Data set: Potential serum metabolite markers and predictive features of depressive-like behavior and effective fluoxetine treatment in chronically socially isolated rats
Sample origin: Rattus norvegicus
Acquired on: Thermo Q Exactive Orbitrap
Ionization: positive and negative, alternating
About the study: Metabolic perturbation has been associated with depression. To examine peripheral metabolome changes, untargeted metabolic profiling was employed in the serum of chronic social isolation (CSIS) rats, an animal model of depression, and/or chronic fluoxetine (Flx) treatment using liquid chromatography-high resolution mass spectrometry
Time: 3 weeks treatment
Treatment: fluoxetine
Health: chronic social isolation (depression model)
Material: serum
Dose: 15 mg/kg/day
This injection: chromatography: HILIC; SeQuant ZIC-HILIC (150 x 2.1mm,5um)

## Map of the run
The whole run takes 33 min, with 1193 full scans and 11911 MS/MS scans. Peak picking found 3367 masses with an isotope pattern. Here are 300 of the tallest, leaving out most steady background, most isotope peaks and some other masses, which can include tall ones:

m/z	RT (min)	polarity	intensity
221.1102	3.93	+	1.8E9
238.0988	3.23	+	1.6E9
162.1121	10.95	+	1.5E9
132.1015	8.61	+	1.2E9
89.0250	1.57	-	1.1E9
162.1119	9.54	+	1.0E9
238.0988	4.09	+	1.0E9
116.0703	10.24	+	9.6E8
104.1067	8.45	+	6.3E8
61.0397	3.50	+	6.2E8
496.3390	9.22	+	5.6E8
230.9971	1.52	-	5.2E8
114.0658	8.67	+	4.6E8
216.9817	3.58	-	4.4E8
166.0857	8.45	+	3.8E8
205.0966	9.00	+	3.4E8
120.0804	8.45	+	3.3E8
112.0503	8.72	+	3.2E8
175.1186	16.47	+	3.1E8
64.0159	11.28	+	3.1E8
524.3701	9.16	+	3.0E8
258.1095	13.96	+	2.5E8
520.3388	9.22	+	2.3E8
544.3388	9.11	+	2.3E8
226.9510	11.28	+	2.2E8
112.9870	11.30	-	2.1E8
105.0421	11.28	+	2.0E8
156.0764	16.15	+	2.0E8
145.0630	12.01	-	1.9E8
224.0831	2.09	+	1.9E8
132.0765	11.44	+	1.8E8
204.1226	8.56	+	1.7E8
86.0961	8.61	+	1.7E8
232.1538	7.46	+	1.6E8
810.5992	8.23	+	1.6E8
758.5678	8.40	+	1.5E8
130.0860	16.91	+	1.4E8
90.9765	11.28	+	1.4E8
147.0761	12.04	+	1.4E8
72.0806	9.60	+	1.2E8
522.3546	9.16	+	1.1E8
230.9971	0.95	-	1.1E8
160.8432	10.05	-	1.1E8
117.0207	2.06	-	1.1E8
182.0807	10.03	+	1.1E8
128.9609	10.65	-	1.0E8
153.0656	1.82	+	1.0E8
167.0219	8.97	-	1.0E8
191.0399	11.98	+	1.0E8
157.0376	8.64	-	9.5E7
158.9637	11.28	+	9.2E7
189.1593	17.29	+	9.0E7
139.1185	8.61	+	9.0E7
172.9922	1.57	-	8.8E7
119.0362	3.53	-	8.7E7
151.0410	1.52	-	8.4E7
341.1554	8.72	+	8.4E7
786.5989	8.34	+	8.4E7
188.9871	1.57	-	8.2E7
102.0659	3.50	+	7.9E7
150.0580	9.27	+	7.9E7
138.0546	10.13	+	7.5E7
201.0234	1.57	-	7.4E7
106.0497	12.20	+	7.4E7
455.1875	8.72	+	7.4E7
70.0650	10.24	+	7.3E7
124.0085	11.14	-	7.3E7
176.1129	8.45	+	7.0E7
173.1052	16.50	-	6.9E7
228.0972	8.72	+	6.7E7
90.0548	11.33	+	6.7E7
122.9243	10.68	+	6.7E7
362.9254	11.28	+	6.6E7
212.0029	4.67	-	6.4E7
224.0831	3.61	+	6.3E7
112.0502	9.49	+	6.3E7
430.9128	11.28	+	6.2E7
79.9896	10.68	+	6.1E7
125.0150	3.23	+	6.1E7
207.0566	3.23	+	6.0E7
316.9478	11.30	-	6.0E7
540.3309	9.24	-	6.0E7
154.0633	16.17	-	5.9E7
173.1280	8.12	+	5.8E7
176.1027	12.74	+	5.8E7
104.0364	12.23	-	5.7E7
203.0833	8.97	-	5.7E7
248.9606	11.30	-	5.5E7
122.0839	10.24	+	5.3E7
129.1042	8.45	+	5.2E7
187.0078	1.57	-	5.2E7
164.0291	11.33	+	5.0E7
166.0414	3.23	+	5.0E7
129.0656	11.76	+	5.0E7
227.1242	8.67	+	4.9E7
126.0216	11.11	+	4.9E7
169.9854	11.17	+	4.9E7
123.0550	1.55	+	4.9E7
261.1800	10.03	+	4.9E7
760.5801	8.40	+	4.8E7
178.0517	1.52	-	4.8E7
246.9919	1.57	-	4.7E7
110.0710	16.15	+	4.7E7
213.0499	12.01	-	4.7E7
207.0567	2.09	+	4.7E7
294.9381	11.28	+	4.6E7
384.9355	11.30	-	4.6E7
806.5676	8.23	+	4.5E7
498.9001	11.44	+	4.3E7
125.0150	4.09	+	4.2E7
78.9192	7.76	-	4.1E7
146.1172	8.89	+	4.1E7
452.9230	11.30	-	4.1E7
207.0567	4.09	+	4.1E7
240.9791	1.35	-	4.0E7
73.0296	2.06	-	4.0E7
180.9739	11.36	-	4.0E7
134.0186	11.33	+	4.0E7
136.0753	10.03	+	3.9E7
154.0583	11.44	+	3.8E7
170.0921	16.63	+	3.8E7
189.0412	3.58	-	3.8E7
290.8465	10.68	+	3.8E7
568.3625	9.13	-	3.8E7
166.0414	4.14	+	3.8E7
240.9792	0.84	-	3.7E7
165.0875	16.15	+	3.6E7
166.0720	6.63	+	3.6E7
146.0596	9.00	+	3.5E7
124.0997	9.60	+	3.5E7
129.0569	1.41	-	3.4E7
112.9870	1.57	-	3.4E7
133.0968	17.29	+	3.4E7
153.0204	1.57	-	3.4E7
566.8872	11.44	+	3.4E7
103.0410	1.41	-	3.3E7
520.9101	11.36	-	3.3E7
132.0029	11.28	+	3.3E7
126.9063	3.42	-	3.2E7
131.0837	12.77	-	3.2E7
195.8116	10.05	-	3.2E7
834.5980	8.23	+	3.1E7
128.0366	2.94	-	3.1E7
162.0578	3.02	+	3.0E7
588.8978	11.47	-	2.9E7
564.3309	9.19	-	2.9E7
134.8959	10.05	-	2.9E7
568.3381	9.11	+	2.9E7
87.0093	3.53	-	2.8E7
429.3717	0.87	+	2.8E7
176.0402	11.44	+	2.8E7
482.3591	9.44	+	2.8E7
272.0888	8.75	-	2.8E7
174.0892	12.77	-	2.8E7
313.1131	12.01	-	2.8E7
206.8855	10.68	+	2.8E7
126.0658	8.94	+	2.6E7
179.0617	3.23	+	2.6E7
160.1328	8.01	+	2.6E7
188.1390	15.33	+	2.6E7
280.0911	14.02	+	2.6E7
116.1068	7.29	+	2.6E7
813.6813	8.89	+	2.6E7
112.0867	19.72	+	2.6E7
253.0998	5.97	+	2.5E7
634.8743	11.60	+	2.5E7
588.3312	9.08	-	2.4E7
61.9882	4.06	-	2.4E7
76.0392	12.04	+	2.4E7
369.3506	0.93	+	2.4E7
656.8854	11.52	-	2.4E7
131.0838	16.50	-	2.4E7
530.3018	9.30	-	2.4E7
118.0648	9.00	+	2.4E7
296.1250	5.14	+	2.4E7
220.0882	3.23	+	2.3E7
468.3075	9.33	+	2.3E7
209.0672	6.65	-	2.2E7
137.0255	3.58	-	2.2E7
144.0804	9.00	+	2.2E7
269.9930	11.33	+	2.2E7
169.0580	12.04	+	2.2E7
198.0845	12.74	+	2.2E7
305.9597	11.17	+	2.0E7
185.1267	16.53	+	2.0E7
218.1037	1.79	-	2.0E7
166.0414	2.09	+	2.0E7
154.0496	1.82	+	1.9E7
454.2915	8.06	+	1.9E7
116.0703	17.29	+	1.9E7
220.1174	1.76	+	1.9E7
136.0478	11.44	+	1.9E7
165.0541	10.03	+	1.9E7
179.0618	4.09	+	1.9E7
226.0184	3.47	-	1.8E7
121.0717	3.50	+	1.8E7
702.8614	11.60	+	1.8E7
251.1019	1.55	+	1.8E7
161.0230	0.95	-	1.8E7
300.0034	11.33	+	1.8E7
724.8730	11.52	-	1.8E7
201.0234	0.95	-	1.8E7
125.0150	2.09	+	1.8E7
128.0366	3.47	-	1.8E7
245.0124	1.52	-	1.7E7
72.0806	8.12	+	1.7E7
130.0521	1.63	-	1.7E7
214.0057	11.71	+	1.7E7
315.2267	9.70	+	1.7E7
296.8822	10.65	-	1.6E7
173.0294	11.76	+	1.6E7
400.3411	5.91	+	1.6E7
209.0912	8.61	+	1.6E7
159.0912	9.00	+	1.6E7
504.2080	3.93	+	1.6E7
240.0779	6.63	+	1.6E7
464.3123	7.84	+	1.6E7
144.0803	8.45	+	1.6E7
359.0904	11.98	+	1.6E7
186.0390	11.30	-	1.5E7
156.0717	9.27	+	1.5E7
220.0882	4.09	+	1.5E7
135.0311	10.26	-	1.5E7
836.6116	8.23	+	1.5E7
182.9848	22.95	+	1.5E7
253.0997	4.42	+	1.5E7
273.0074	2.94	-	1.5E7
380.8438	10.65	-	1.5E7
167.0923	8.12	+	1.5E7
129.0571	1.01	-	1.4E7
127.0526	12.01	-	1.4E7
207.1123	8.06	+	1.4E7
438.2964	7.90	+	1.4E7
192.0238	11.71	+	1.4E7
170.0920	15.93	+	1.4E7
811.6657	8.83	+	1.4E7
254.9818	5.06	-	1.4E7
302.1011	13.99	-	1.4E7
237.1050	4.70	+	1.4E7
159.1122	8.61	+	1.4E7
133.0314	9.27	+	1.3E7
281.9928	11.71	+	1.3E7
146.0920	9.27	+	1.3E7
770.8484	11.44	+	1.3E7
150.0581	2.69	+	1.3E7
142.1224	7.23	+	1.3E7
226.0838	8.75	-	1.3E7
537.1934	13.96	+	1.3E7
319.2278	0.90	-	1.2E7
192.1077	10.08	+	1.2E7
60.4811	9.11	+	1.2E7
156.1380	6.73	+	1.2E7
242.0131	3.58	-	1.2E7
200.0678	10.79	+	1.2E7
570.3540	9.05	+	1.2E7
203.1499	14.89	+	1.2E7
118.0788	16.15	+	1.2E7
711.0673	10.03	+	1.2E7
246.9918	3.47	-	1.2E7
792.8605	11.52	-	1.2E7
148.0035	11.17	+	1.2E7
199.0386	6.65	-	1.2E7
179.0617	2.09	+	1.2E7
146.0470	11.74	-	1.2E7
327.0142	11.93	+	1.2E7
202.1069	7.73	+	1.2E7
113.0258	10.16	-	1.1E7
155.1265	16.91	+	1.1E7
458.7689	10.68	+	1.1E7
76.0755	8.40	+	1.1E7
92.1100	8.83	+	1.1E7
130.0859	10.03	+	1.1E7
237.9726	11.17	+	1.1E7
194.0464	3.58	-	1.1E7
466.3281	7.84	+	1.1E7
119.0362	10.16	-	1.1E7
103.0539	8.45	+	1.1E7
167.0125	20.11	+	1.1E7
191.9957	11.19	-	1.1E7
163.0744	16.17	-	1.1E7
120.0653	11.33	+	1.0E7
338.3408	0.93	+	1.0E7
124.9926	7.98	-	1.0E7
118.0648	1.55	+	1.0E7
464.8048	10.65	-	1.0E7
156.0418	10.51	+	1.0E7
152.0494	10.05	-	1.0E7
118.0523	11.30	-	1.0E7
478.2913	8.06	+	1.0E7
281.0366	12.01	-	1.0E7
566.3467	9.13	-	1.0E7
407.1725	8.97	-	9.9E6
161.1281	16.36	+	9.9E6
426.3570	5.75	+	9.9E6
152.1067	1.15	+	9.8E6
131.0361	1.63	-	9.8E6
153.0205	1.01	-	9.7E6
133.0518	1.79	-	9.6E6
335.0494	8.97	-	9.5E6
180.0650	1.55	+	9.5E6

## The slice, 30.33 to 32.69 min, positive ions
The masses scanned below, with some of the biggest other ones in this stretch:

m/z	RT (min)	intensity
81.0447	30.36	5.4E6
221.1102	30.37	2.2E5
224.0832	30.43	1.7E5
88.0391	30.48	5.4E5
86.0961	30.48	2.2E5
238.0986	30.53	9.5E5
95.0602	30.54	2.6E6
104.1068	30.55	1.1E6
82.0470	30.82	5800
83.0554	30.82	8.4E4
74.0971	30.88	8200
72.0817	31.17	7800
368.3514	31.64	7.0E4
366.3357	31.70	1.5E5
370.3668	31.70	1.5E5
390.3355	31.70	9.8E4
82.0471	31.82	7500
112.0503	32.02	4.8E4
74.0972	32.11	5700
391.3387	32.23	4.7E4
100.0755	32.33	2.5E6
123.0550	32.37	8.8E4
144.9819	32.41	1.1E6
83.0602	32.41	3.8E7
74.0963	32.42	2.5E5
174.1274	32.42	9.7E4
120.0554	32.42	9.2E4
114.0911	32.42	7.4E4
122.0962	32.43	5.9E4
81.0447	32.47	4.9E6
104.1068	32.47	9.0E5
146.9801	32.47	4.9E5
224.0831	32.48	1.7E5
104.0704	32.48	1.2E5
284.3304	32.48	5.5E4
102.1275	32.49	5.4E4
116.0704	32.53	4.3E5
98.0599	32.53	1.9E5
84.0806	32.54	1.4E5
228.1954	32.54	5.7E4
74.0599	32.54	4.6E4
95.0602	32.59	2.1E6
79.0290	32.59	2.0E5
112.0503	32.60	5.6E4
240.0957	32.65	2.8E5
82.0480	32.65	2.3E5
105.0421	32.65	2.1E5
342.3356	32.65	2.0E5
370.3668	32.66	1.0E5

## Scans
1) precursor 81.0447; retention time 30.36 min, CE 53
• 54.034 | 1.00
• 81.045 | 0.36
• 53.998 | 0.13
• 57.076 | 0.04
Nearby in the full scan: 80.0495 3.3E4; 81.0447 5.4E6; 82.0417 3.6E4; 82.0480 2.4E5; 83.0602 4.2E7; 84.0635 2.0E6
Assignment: The ion is C4H5N2+.
Candidates for C4H4N2 [M+H]+, with the chance of each:
Pyrimidine, c1cncnc1 (7%)
Pyrazine, c1cnccn1 (7%)
none of these (86%)
Annotated peaks:
54.034 C3H4N+ (loss of HCN)
81.045 precursor

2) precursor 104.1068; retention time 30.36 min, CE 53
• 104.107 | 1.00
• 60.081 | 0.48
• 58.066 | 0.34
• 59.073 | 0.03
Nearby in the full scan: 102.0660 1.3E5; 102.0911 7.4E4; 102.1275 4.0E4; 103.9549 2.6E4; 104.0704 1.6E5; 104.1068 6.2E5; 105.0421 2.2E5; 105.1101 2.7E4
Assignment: Choline, C[N+](C)(C)CCO; C5H14NO, [M]+. No standard was run.
Candidates for C5H14NO [M]+, with the chance of each:
Choline, C[N+](C)(C)CCO (92%)
none of these (8%)
Annotated peaks:
58.066 C3H8N+ dimethyliminium
60.081 C3H10N+ protonated trimethylamine
104.107 precursor

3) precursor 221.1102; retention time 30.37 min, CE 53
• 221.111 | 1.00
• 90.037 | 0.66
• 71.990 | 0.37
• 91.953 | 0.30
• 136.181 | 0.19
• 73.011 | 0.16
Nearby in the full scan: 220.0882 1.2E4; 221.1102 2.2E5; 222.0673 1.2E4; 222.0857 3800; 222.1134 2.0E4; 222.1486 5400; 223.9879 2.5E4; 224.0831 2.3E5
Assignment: Xylazine, Cc1cccc(C)c1NC1=NCCCS1; C12H16N2S, [M+H]+. No standard was run.
Candidates for C12H16N2S [M+H]+, with the chance of each:
Xylazine, Cc1cccc(C)c1NC1=NCCCS1 (96%)
none of these (4%)
Annotated peaks:
71.990 C2H2NS+ (loss of C10H15N)
73.011 C3H5S+ (loss of C9H12N2)
90.037 C3H8NS+ (loss of C9H9N)
221.111 precursor

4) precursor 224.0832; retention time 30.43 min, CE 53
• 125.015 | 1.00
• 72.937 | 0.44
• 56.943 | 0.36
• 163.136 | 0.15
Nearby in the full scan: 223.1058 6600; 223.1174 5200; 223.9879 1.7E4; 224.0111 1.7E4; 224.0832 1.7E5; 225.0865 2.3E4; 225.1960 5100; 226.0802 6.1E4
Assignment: The ion is C12H15ClNO+.
Annotated peaks:
125.015 C7H6Cl+ (loss of C5H9NO)

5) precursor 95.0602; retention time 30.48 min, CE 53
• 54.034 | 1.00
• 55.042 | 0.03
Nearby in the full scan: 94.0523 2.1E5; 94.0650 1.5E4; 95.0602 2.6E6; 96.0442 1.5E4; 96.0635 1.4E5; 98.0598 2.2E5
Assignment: The ion is C5H7N2+.
Annotated peaks:
54.034 C3H4N+ (loss of C2H3N)

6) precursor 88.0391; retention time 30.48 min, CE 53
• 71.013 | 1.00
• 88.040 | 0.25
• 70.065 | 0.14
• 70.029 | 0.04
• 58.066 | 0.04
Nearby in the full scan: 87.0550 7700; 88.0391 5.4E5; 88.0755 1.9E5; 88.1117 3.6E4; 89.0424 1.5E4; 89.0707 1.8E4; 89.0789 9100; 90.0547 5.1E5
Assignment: The ion is C3H6NO2+.
Annotated peaks:
70.029 C3H4NO+ (loss of H2O)
71.013 C3H3O2+ (loss of NH3)
88.040 precursor

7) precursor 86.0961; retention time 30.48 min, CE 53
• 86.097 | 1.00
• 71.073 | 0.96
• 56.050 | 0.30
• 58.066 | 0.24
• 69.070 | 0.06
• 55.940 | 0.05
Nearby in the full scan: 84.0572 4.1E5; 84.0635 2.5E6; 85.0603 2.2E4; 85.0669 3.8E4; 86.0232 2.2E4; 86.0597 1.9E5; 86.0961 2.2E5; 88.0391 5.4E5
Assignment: The ion is C5H12N+. Class: Organonitrogen compounds.
Annotated peaks:
56.050 C3H6N+ (loss of C2H6)
58.066 C3H8N+ (loss of C2H4)
69.070 C5H9+ (loss of NH3)
86.097 precursor

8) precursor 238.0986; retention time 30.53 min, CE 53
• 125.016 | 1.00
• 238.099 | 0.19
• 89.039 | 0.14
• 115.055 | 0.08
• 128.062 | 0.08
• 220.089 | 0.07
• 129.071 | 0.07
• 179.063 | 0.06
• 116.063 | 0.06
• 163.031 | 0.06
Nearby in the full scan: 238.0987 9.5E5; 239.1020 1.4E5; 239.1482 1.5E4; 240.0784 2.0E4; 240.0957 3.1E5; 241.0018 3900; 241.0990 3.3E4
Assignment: Level 2: Ketamine | C13H16ClNO | [M+H]+ | CNC1(c2ccccc2Cl)CCCCC1=O. Class: Benzene and substituted derivatives.
Annotated peaks:
89.039 C7H5+ (loss of C6H12ClNO)
115.055 C9H7+ (loss of C4H10ClNO)
125.016 C7H6Cl+ chlorobenzyl
129.071 C10H9+ (loss of C3H8ClNO)
163.031 C10H8Cl+ (loss of C3H9NO)
238.099 precursor

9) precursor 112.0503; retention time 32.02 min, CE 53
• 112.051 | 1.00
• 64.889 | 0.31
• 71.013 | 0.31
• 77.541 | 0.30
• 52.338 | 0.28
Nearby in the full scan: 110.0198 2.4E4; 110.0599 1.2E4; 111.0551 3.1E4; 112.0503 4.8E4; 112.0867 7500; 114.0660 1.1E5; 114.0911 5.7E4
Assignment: The ion is C4H6N3O+. This scan alone may not settle the call.

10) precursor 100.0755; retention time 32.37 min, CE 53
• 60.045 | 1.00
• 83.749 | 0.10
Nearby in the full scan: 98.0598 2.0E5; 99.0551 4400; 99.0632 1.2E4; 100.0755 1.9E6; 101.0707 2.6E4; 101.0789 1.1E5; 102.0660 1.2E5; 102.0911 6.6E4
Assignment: The ion is C5H10NO+. This scan alone may not settle the call.
Candidates for C5H9NO [M+H]+, with the chance of each:
alpha-Valerolactam, CCCC1NC1=O (11%)
3-propan-2-ylaziridin-2-one, CC(C)C1NC1=O (4%)
none of these (85%)
Annotated peaks:
60.045 C2H6NO+ (loss of C3H4)

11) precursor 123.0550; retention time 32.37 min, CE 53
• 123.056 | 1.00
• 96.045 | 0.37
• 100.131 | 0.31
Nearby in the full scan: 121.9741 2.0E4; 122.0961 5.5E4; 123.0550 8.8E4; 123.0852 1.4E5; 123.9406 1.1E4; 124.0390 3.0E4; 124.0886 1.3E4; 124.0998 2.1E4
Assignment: Ion C6H7N2O+, likely [M+H]+ of C6H6N2O; structure open. This scan alone may not settle the call. The spectrum may be mixed.
Annotated peaks:
96.045 C5H6NO+ (loss of HCN)
123.056 precursor

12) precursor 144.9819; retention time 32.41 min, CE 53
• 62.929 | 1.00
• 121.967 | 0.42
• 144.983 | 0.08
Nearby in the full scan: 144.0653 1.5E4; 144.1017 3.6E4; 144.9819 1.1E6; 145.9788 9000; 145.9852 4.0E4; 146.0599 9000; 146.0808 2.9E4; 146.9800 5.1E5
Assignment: Reads as inorganic or metal-containing ion.

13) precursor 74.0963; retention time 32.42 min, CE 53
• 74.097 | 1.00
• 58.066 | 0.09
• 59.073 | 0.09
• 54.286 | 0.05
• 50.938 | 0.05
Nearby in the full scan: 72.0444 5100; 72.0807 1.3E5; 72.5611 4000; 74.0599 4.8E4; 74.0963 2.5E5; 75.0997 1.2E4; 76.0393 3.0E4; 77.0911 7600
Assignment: Ion C4H12N+, likely [M+H]+ of C4H11N; structure open. Class: Organonitrogen compounds.
Candidates, with the chance of each:
N,N-Dimethylethylamine, CCN(C)C as [M+H]+ (37%)
Tetramethylammonium, C[N+](C)(C)C as [M]+ (15%)
Diethylamine, CCNCC as [M+H]+ (11%)
none of these (37%)
Annotated peaks:
58.066 C3H8N+ (loss of CH4)
74.097 precursor

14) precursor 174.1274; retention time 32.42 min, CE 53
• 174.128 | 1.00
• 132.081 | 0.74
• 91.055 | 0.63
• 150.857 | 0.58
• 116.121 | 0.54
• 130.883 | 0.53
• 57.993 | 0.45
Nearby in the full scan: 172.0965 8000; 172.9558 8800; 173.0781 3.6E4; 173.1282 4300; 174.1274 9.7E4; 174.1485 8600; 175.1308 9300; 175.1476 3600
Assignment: Ion C12H16N+, likely [M+H]+ of C12H15N; structure open.

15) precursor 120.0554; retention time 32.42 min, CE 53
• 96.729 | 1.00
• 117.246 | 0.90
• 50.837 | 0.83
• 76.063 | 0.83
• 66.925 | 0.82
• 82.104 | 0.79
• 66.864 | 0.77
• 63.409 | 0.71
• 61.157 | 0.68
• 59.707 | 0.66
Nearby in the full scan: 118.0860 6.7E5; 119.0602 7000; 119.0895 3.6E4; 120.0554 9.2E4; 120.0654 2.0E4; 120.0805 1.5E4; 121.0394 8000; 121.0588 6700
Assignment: Tentative composition C6H6N3+. Much of the strong signal is not assigned to this ion.

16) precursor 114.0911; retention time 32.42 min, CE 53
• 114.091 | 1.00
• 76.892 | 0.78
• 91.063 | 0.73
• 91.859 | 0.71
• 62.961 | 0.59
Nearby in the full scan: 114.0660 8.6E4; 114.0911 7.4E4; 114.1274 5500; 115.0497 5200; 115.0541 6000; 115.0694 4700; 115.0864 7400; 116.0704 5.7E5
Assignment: The ion is C6H12NO+. Much of the strong signal is not assigned to this ion. The spectrum may be mixed.

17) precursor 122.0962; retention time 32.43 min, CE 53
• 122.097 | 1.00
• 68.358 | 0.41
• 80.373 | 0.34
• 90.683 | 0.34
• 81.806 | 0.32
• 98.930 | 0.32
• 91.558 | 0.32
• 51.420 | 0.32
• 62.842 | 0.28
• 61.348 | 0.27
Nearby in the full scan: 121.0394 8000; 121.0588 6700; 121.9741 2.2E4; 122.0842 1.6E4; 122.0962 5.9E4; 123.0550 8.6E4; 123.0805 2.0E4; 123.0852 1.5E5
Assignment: Tentative composition C8H12N+. This scan alone may not settle the call. Much of the strong signal is not assigned to this ion.

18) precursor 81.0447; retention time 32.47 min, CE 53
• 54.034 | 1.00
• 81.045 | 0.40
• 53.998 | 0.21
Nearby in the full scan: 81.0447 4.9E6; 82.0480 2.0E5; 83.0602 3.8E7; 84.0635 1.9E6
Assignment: Ion C4H5N2+, likely [M+H]+ of C4H4N2; structure open.
Candidates for C4H4N2 [M+H]+, with the chance of each:
Pyrimidine, c1cncnc1 (29%)
Pyridazine, c1ccnnc1 (7%)
Pyrazine, c1cnccn1 (7%)
none of these (57%)
Annotated peaks:
54.034 C3H4N+ (loss of HCN)
81.045 precursor

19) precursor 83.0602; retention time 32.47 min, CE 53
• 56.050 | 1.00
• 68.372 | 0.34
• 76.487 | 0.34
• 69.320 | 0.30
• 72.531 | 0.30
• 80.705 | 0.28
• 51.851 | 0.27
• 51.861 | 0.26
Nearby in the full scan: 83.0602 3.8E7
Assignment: The ion is C4H7N2+. This scan alone may not settle the call. Much of the strong signal is not assigned to this ion.

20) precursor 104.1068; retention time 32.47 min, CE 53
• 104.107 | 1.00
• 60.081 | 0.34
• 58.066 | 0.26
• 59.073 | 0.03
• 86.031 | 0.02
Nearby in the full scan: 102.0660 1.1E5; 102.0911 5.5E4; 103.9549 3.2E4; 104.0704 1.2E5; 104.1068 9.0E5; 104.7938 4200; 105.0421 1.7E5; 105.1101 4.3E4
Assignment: Tentatively Choline, C[N+](C)(C)CCO (C5H14NO, [M]+). Class: Organonitrogen compounds.
Candidates for C5H14NO [M]+, with the chance of each:
Choline, C[N+](C)(C)CCO (67%)
none of these (33%)
Annotated peaks:
58.066 C3H8N+ (loss of C2H6O)
60.081 C3H10N+ (loss of C2H4O)
104.107 precursor

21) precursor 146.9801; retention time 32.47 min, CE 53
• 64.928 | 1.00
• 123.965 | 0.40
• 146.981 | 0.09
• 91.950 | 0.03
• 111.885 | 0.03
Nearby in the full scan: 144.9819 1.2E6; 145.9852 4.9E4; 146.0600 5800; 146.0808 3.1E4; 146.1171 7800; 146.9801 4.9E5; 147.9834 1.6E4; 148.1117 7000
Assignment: Reads as inorganic or metal-containing ion.

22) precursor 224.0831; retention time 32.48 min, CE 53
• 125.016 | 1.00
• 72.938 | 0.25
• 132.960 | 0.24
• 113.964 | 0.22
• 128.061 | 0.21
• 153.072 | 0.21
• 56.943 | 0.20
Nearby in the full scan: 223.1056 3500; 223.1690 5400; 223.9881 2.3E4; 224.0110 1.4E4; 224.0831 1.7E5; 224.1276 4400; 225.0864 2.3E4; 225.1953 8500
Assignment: The ion is C12H15ClNO+.

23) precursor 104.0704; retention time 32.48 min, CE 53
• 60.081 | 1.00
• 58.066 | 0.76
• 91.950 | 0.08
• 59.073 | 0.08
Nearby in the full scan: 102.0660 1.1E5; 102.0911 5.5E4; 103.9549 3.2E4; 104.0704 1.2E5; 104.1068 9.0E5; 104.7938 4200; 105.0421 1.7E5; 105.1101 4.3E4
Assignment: Ion C4H10NO2+, likely [M+H]+ of C4H9NO2; structure open. The spectrum may be mixed.
Annotated peaks:
58.066 C3H8N+ (loss of CH2O2)
60.081 C3H10N+ (loss of CO2)

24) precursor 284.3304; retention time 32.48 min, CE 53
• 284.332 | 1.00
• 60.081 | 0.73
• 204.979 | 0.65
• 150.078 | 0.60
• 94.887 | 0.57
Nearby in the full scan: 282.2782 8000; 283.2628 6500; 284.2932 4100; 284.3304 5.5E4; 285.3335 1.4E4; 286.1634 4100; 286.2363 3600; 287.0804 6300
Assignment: The ion is C19H42N+. Much of the strong signal is not assigned to this ion.

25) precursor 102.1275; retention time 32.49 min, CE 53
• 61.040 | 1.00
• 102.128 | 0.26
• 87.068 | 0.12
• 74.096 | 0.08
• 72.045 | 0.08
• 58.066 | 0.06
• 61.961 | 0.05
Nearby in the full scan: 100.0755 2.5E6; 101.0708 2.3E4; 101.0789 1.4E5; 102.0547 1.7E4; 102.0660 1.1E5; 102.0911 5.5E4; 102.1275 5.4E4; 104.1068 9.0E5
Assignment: The ion is C6H16N+. Much of the strong signal is not assigned to this ion. The spectrum may be mixed.

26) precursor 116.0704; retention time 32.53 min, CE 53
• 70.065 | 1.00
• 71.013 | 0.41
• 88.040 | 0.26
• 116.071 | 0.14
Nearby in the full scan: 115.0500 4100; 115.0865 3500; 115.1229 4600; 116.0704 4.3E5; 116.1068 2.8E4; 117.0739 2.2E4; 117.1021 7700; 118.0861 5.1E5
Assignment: Tentatively Proline, O=C(O)C1CCCN1 (C5H9NO2, [M+H]+). Class: Carboxylic acids and derivatives.
Candidates for C5H9NO2 [M+H]+, with the chance of each:
Proline, O=C(O)C1CCCN1 (59%)
none of these (41%)
Annotated peaks:
70.065 C4H8N+ (loss of CH2O2)
71.013 C3H3O2+ (loss of C2H7N)
88.040 C3H6NO2+ (loss of C2H4)
116.071 precursor

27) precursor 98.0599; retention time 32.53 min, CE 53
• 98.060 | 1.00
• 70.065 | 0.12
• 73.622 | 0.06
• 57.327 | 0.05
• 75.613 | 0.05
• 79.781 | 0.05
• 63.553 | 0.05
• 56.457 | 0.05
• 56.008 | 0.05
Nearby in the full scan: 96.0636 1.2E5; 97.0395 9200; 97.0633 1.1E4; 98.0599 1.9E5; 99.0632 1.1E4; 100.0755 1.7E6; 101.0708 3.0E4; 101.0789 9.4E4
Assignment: The ion is C5H8NO+. This scan alone may not settle the call.

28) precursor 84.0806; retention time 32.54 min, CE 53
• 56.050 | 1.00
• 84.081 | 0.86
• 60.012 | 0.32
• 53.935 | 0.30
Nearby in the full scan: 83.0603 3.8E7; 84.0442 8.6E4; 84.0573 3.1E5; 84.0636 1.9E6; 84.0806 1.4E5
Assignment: Ion C5H10N+, likely [M+H]+ of C5H9N; structure open. The spectrum may be mixed.
Candidates for C5H9N [M+H]+, with the chance of each:
Pentanenitrile, CCCCC#N (33%)
2-Methylbutyronitrile, CCC(C)C#N (6%)
1-methyl-1-azaspiro[2.2]pentane, CN1CC12CC2 (4%)
none of these (57%)
Annotated peaks:
56.050 C3H6N+ (loss of C2H4)
84.081 precursor

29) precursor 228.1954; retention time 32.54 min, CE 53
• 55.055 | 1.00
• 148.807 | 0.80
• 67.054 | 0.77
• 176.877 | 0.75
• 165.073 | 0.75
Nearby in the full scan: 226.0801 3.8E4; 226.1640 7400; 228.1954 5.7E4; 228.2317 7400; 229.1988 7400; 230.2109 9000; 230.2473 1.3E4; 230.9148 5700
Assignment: The ion is C13H26NO2+. Much of the strong signal is not assigned to this ion.

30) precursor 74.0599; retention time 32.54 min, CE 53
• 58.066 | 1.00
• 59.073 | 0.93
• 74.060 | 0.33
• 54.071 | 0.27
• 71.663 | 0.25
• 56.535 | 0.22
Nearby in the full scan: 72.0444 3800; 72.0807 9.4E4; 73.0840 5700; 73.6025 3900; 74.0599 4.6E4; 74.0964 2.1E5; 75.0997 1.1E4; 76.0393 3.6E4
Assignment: The ion is C3H8NO+. The spectrum may be mixed.

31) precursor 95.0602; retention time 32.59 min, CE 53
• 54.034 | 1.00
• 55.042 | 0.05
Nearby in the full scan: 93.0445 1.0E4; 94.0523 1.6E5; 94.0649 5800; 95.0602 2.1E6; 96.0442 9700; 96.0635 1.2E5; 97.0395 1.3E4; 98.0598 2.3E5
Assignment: The ion is C5H7N2+.
Annotated peaks:
54.034 C3H4N+ (loss of C2H3N)

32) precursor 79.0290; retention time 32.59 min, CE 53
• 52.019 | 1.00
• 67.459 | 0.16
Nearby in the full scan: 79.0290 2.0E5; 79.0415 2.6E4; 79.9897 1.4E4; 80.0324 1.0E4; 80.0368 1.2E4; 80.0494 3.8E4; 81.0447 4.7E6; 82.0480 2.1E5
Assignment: The ion is C4H3N2+. This scan alone may not settle the call.
Annotated peaks:
52.019 C3H2N+ (loss of HCN)

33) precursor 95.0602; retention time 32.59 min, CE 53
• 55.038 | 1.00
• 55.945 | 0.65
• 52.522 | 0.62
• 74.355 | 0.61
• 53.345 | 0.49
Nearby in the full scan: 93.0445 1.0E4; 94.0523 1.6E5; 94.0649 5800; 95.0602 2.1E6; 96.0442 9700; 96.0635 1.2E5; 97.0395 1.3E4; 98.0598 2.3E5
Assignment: The ion is C5H7N2+. This scan alone may not settle the call. Much of the strong signal is not assigned to this ion.

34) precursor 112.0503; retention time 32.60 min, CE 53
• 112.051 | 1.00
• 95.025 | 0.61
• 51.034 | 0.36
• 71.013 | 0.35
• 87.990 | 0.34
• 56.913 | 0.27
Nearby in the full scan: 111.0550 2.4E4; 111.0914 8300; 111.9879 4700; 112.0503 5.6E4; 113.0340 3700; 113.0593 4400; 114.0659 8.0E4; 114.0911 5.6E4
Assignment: Ion C4H6N3O+, likely [M+H]+ of C4H5N3O; structure open.

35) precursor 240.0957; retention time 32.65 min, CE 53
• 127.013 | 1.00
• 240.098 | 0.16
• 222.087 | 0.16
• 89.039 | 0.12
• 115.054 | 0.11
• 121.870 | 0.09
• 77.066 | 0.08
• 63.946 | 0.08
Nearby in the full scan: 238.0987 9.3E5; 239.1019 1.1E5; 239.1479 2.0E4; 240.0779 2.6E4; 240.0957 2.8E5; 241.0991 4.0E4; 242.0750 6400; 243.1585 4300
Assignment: The ion is C13H17ClNO+. What was isolated is the M+2 isotope of that ion.

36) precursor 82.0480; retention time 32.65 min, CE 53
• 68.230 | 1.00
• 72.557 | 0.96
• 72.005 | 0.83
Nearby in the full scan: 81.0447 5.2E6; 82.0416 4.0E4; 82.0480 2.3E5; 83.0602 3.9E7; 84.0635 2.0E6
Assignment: The ion is C4H5N2+. What was isolated is the M+1 isotope of that ion.

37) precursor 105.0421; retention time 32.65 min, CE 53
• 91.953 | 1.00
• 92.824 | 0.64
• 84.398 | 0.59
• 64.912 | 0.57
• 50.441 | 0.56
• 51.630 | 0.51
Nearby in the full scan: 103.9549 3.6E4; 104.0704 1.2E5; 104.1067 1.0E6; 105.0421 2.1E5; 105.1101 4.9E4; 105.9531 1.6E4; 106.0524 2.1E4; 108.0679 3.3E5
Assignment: The ion is C4H6N2Na+. This ion alone may not settle the call. Much of the strong signal is not assigned to this ion.

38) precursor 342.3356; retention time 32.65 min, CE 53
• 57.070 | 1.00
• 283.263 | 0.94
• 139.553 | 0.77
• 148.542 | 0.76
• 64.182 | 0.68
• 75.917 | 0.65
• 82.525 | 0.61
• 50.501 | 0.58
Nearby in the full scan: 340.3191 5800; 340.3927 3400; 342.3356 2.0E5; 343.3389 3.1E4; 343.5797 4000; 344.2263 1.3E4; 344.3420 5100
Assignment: The ion is C21H44NO2+. Much of the strong signal is not assigned to this ion.

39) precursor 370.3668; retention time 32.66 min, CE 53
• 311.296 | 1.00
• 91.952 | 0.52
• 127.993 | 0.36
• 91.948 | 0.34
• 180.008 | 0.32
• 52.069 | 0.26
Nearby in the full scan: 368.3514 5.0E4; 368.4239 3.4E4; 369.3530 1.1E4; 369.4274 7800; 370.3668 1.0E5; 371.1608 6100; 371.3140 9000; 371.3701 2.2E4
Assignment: Tentative composition C23H48NO2+. Much of the strong signal is not assigned to this ion.

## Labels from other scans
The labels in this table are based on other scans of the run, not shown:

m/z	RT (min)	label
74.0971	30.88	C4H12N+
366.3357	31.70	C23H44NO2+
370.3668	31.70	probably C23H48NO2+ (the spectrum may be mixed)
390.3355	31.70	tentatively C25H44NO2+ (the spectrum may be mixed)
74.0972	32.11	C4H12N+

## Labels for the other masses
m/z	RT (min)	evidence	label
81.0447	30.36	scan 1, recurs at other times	C4H5N2+ (perhaps background, or a peak's tail)
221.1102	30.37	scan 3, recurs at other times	Xylazine, C12H16N2S [M+H]+ (perhaps background, or a peak's tail)
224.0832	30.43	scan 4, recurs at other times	C12H15ClNO+ (perhaps background, or a peak's tail)
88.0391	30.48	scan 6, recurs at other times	C3H6NO2+ (perhaps background, or a peak's tail)
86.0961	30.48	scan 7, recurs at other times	C5H12N+ (perhaps background, or a peak's tail)
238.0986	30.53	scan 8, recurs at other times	putatively Ketamine, C13H16ClNO [M+H]+ (perhaps background, or a peak's tail)
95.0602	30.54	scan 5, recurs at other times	C5H7N2+ (perhaps background, or a peak's tail)
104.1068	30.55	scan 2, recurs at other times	Choline, C5H14NO [M]+ (perhaps background, or a peak's tail)
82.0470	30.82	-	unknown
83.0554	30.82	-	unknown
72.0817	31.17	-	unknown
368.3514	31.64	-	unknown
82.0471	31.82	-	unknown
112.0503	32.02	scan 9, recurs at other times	probably C4H6N3O+ (perhaps background, or a peak's tail)
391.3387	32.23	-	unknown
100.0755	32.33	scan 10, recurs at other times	probably C5H10NO+ (perhaps background, or a peak's tail)
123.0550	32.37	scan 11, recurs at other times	probably C6H6N2O [M+H]+ (the spectrum may be mixed) (perhaps background, or a peak's tail)
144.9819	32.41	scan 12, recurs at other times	probably an inorganic or metal-containing ion (perhaps background, or a peak's tail)
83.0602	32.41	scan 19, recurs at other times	probably C4H7N2+ (the spectrum may be mixed) (perhaps background, or a peak's tail)
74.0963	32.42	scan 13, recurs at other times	probably C4H11N [M+H]+ (perhaps background, or a peak's tail)
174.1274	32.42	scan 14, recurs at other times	probably C12H15N [M+H]+ (perhaps background, or a peak's tail)
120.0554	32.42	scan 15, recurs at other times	tentatively C6H6N3+ (the spectrum may be mixed) (perhaps background, or a peak's tail)
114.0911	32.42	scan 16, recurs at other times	probably C6H12NO+ (the spectrum may be mixed) (perhaps background, or a peak's tail)
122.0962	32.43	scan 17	tentatively C8H12N+ (the spectrum may be mixed)
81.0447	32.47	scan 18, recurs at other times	probably C4H4N2 [M+H]+ (perhaps background, or a peak's tail)
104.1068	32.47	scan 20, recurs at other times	tentatively Choline, C5H14NO [M]+ (perhaps background, or a peak's tail)
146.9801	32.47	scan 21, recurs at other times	probably an inorganic or metal-containing ion (perhaps background, or a peak's tail)
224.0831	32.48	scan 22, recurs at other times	probably C12H15ClNO+ (perhaps background, or a peak's tail)
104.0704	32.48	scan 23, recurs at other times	probably C4H9NO2 [M+H]+ (the spectrum may be mixed) (perhaps background, or a peak's tail)
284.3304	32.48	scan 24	probably C19H42N+ (the spectrum may be mixed)
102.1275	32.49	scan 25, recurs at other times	probably C6H16N+ (the spectrum may be mixed) (perhaps background, or a peak's tail)
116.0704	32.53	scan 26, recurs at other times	tentatively Proline, C5H9NO2 [M+H]+ (perhaps background, or a peak's tail)
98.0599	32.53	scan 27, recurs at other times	probably C5H8NO+ (perhaps background, or a peak's tail)
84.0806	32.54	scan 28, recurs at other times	probably C5H9N [M+H]+ (the spectrum may be mixed) (perhaps background, or a peak's tail)
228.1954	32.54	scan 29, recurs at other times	probably C13H26NO2+ (the spectrum may be mixed) (perhaps background, or a peak's tail)
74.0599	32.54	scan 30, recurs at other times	probably C3H8NO+ (the spectrum may be mixed) (perhaps background, or a peak's tail)
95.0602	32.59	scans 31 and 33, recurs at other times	C5H7N2+ (perhaps background, or a peak's tail)
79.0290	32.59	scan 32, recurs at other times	probably C4H3N2+ (perhaps background, or a peak's tail)
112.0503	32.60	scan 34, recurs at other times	probably C4H5N3O [M+H]+ (perhaps background, or a peak's tail)
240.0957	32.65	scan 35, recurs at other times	perhaps an isotope peak of C13H17ClNO+ (perhaps background, or a peak's tail)
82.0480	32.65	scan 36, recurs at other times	perhaps an isotope peak of C4H5N2+ (perhaps background, or a peak's tail)
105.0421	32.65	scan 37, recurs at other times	probably C4H6N2Na+ (the spectrum may be mixed) (perhaps background, or a peak's tail)
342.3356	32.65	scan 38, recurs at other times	probably C21H44NO2+ (the spectrum may be mixed) (perhaps background, or a peak's tail)
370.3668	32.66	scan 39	tentatively C23H48NO2+ (the spectrum may be mixed)